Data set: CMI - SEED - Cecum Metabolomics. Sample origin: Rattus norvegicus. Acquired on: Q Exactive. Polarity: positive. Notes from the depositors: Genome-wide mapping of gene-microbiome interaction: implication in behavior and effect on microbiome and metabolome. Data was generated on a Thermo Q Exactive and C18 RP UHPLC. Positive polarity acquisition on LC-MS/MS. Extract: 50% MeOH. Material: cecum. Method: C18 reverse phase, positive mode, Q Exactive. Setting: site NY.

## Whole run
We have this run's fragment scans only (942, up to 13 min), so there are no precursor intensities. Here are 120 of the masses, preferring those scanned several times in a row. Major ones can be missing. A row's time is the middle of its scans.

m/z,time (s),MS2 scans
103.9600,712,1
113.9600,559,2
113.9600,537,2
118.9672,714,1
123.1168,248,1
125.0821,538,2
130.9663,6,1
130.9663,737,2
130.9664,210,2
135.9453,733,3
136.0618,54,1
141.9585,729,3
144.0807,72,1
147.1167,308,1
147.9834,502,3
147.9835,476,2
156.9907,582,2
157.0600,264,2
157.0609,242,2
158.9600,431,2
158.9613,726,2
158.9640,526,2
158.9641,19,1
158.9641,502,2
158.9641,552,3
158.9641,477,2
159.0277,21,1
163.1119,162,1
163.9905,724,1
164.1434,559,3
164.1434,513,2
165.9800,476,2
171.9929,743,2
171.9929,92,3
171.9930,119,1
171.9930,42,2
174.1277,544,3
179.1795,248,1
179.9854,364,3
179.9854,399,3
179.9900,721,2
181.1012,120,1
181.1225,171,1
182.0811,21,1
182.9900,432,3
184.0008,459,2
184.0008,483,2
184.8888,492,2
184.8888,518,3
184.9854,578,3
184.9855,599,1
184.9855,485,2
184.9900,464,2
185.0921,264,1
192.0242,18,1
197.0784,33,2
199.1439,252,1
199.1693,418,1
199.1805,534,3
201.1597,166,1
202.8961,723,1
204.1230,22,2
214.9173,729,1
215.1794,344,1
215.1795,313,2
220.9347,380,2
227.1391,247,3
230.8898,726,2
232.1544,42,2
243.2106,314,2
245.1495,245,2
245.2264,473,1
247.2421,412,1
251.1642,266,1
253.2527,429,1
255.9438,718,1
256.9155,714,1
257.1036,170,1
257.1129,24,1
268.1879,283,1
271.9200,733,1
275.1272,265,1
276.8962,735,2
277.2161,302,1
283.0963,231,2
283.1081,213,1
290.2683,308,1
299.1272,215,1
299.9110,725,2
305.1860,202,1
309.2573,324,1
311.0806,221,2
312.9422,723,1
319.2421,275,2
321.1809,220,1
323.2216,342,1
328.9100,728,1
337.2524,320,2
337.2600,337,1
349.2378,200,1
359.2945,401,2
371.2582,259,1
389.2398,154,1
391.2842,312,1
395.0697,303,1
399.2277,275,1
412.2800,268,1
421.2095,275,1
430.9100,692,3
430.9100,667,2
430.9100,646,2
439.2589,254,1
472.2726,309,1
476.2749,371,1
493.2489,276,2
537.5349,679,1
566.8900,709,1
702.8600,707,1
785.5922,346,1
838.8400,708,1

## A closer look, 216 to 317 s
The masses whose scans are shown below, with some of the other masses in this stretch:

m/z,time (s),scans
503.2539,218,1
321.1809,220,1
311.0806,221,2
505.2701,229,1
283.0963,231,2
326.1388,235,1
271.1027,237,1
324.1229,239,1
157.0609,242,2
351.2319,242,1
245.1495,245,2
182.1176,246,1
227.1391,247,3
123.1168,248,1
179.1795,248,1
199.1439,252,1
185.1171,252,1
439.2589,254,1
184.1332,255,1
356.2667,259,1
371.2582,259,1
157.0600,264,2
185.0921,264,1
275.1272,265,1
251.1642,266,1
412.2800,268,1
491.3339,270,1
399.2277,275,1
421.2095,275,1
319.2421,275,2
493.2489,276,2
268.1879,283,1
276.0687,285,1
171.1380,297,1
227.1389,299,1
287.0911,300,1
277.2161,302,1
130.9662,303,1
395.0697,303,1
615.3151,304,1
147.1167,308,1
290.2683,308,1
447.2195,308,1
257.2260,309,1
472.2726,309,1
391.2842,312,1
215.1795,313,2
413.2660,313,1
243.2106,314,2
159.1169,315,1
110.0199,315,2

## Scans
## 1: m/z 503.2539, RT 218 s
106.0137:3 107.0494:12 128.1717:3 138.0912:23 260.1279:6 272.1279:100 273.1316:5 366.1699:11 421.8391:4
Tentative composition C30H35N2O5+.
Peaks: m/z 107.0494 C7H7O+ | m/z 138.0912 C8H12NO+ | m/z 260.1279 C15H18NO3+ | m/z 272.1279 C16H18NO3+ | m/z 366.1699 C22H24NO4+

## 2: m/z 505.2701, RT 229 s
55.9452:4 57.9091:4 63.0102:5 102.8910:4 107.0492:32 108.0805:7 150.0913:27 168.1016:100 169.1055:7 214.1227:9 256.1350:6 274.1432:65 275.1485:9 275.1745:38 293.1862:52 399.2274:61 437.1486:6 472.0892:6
Tentative composition C30H37N2O5+.
Peaks: m/z 107.0492 C7H7O+ | m/z 108.0805 C7H10N+ | m/z 150.0913 C9H12NO+ | m/z 168.1016 C9H14NO2+ | m/z 214.1227 C14H16NO+ | m/z 274.1432 C16H20NO3+ | m/z 275.1745 C16H23N2O2+ | m/z 293.1862 C16H25N2O3+ | m/z 399.2274 C23H31N2O4+

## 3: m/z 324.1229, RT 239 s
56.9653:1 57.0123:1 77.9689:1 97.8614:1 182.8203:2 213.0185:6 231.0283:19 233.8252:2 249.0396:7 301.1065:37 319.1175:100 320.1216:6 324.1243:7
Ion formula C19H18NO4+; adduct and structure open. Another ion of the same compound would help confirm this. Much of the strong signal is not assigned to this ion.

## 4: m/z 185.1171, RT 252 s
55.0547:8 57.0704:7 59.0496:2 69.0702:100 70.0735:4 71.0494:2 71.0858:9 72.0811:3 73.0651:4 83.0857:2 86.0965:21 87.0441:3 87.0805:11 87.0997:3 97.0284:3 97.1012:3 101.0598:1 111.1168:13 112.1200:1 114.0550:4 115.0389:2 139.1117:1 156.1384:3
Losses from the precursor: C2H2O3 to 111.1168. Low-mass fragments fit 111.1168 C8H15+, 87.0805 C5H11O+, 71.0858 C5H11+, 69.0702 C5H9+, 57.0704 C4H9+, 55.0547 C4H7+.

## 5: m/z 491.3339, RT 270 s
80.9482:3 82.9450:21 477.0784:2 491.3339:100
Tentative composition C27H48NaO6+. Another ion of the same compound would help confirm this.

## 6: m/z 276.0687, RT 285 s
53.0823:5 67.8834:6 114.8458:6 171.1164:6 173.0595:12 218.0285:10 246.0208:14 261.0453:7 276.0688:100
Tentative composition C14H14NO3S+. A better scan would help confirm this.

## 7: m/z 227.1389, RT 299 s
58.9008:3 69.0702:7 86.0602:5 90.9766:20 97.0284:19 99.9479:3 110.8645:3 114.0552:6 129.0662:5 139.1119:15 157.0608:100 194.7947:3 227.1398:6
[M+H]+ of C11H18N2O3, probably pentobarbital, CCCC(C)C1(CC)C(=O)NC(=O)NC1=O.
Peaks: m/z 69.0702 C5H9+ | m/z 86.0602 C4H8NO+ | m/z 97.0284 C5H5O2+ | m/z 114.0552 C5H8NO2+ | m/z 129.0662 C5H9N2O2+ (loss of C6H10O) | m/z 139.1119 C9H15O+ (loss of C2H4N2O2) | m/z 157.0608 C6H9N2O3+ from *C1(CC)C(=O)NC(=O)NC1=O | m/z 227.1398 C11H19N2O3+ (precursor)
Ranked candidates for C11H18N2O3 [M+H]+: 0.81 pentobarbital, CCCC(C)C1(CC)C(=O)NC(=O)NC1=O | 0.04 5-ethyl-5-pentan-3-yl-1,3-diazinane-2,4,6-trione, CCC(CC)C1(CC)C(=O)NC(=O)NC1=O | 0.03 Amobarbital, CCC1(CCC(C)C)C(=O)N=C(O)NC1=O | 0.12 none of these

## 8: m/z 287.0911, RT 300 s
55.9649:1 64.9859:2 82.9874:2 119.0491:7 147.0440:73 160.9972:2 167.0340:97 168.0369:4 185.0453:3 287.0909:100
[M+H]+ of C16H14O5, probably Sakuranetin, COc1cc(O)c2c(c1)OC(c1ccc(O)cc1)CC2=O. Class: Flavonoids.
Peaks: m/z 119.0491 C8H7O+ | m/z 147.0440 C9H7O2+ | m/z 167.0340 C8H7O4+ | m/z 287.0909 C16H15O5+ (precursor)
Ranked candidates for C16H14O5 [M+H]+: 0.74 Sakuranetin, COc1cc(O)c2c(c1)OC(c1ccc(O)cc1)CC2=O | 0.26 none of these

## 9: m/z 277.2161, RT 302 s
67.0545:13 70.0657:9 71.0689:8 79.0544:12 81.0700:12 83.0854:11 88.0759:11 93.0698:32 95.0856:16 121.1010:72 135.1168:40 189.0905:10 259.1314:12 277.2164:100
Low-mass fragments fit 135.1168 C10H15+, 121.1010 C9H13+, 95.0856 C7H11+, 93.0698 C7H9+, 83.0854 C6H11+, 81.0700 C6H9+, 79.0544 C6H7+, 67.0545 C5H7+.

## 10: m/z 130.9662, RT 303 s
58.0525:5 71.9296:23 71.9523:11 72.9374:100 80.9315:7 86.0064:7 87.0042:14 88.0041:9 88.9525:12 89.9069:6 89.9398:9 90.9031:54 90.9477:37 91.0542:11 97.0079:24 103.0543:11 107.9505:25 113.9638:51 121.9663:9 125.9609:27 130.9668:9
Likely inorganic or metal-containing ion.

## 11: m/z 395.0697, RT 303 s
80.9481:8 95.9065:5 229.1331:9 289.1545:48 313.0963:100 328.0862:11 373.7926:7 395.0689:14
C20H15N2O5S+; most likely C20H14N2O5S as [M+H]+. No structure assigned. A better scan would help confirm this.
Peaks: m/z 313.0963 C20H13N2O2+ (loss of H2O3S) | m/z 395.0689 C20H15N2O5S+ (precursor)
Ranked candidates for C20H14N2O5S [M+H]+: 0.36 1-amino-4-anilino-9,10-dioxoanthracene-2-sulfonic acid, Nc1c(S(=O)(=O)O)cc(Nc2ccccc2)c2c1C(=O)c1ccccc1C2=O | 0.64 none of these

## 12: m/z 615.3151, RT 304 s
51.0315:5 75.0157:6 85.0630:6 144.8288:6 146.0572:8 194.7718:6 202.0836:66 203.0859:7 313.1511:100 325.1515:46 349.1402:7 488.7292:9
[M+Na]+ of C33H44N4O6, probably Urobilinogen, CCC1=C(C)C(Cc2[nH]c(Cc3[nH]c(CC4NC(=O)C(C)=C4CC)c(C)c3CCC(=O)O)c(CCC(=O)O)c2C)NC1=O. Class: Tetrapyrroles and derivatives.
Peaks: m/z 146.0572 C7H9NNaO+ | m/z 202.0836 C10H13NNaO2+ | m/z 313.1511 C13H21N4O5+
Ranked candidates for C33H44N4O6 [M+Na]+: 0.72 Urobilinogen, CCC1=C(C)C(Cc2[nH]c(Cc3[nH]c(CC4NC(=O)C(C)=C4CC)c(C)c3CCC(=O)O)c(CCC(=O)O)c2C)NC1=O | 0.08 CCC1=C(C)C(Cc2[nH]c(Cc3[nH]c(CC4NC(=O)C(CC)=C4C)c(C)c3CCC(=O)O)c(CCC(=O)O)c2C)NC1=O | 0.20 none of these

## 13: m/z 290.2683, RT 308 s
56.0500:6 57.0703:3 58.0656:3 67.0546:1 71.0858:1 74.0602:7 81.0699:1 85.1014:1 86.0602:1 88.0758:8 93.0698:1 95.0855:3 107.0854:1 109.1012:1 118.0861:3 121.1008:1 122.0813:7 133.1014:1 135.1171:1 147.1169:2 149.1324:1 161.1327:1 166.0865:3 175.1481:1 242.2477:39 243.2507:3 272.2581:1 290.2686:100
C16H36NO3+; most likely C16H35NO3 as [M+H]+. No structure assigned.
Peaks: m/z 56.0500 C3H6N+ | m/z 57.0703 C4H9+ | m/z 58.0656 C3H8N+ | m/z 74.0602 C3H8NO+ | m/z 88.0758 C4H10NO+ | m/z 95.0855 C7H11+ | m/z 118.0861 C5H12NO2+ | m/z 122.0813 C4H12NO3+ | m/z 147.1169 C11H15+ | m/z 242.2477 C15H32NO+ (loss of CH4O2) | m/z 290.2686 C16H36NO3+ (precursor)
Ranked candidates for C16H35NO3 [M+H]+: 0.49 N,N-bis(2-hydroxyethyl)dodecan-1-amine oxide, CCCCCCCCCCCC[N+]([O-])(CCO)CCO | 0.51 none of these

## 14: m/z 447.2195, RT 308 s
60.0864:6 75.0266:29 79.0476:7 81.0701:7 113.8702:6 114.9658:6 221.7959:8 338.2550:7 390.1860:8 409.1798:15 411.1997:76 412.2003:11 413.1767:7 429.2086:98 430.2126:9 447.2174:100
Candidate ion formulas, none certain: C19H36NaO10+, score 0.47; C25H35O5S+, score 0.34. Losses from the precursor: H2O to 429.2086. Low-mass fragments fit 81.0701 C6H9+.

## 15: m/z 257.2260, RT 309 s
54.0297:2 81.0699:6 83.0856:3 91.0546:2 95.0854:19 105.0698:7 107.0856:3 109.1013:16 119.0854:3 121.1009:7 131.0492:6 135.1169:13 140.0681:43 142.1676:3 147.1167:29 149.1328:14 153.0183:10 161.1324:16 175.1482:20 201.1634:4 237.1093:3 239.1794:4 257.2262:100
Ion formula C19H29+; adduct and structure open.
Peaks: m/z 81.0699 C6H9+ | m/z 83.0856 C6H11+ | m/z 91.0546 C7H7+ | m/z 95.0854 C7H11+ | m/z 105.0698 C8H9+ | m/z 107.0856 C8H11+ | m/z 109.1013 C8H13+ | m/z 119.0854 C9H11+ | m/z 121.1009 C9H13+ | m/z 135.1169 C10H15+ | m/z 147.1167 C11H15+ | m/z 149.1328 C11H17+ | m/z 161.1324 C12H17+ (loss of C7H12) | m/z 175.1482 C13H19+ (loss of C6H10) | m/z 201.1634 C15H21+ (loss of C4H8) | m/z 257.2262 C19H29+ (precursor)

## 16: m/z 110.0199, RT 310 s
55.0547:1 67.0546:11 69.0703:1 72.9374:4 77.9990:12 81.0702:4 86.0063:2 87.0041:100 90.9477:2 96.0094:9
Likely inorganic or metal-containing ion. A better scan would help confirm this.

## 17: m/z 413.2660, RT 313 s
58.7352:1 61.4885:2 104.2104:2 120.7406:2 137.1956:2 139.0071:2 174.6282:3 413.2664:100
Tentative composition C24H38NaO4+. A better scan would help confirm this.

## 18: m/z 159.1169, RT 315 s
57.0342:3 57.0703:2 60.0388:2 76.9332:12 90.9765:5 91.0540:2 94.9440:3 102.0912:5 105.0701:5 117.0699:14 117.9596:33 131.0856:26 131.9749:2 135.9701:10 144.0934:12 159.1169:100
Ion formula C12H15+; adduct and structure open. A better scan would help confirm this.

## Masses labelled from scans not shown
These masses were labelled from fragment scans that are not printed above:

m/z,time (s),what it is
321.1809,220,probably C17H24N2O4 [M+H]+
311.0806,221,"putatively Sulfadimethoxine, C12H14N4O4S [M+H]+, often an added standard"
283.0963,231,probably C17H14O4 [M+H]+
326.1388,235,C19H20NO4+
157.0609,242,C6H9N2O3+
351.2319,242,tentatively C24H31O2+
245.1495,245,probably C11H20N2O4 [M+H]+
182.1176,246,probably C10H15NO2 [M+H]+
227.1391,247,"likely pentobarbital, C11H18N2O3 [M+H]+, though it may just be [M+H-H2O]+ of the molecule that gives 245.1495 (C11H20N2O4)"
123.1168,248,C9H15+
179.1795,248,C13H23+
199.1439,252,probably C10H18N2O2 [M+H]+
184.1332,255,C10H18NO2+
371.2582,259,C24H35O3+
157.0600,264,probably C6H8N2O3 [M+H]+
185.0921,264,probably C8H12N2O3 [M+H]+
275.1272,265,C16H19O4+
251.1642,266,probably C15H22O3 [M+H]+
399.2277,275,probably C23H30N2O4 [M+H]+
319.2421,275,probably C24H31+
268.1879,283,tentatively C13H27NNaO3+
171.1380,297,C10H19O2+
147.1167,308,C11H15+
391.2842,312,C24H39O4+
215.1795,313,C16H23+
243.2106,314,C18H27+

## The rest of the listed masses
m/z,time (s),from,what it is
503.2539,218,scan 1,tentatively C30H35N2O5+
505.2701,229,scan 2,tentatively C30H37N2O5+
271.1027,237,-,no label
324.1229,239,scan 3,probably C19H18NO4+ (the spectrum may be mixed)
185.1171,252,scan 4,no label
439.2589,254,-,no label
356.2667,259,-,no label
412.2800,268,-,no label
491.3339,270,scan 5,tentatively C27H48NaO6+
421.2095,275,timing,probably [M+Na]+ of the molecule that gives 399.2277 (C23H30N2O4)
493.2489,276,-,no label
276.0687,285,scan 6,tentatively C14H14NO3S+
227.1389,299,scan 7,"likely pentobarbital, C11H18N2O3 [M+H]+"
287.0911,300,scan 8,"likely Sakuranetin, C16H14O5 [M+H]+"
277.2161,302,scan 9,no label
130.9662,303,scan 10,probably an inorganic or metal-containing ion
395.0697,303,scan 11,probably C20H14N2O5S [M+H]+
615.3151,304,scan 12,"likely Urobilinogen, C33H44N4O6 [M+Na]+"
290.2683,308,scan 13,probably C16H35NO3 [M+H]+
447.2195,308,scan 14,no label
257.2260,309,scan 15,C19H29+
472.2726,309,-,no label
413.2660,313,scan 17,tentatively C24H38NaO4+
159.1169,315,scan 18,probably C12H15+
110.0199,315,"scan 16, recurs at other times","probably an inorganic or metal-containing ion (perhaps background, or a peak's tail)"

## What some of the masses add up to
- At 275 s, 2 masses probably come from one molecule, C23H30N2O4: 399.2277 [M+H]+ and 421.2095 [M+Na]+.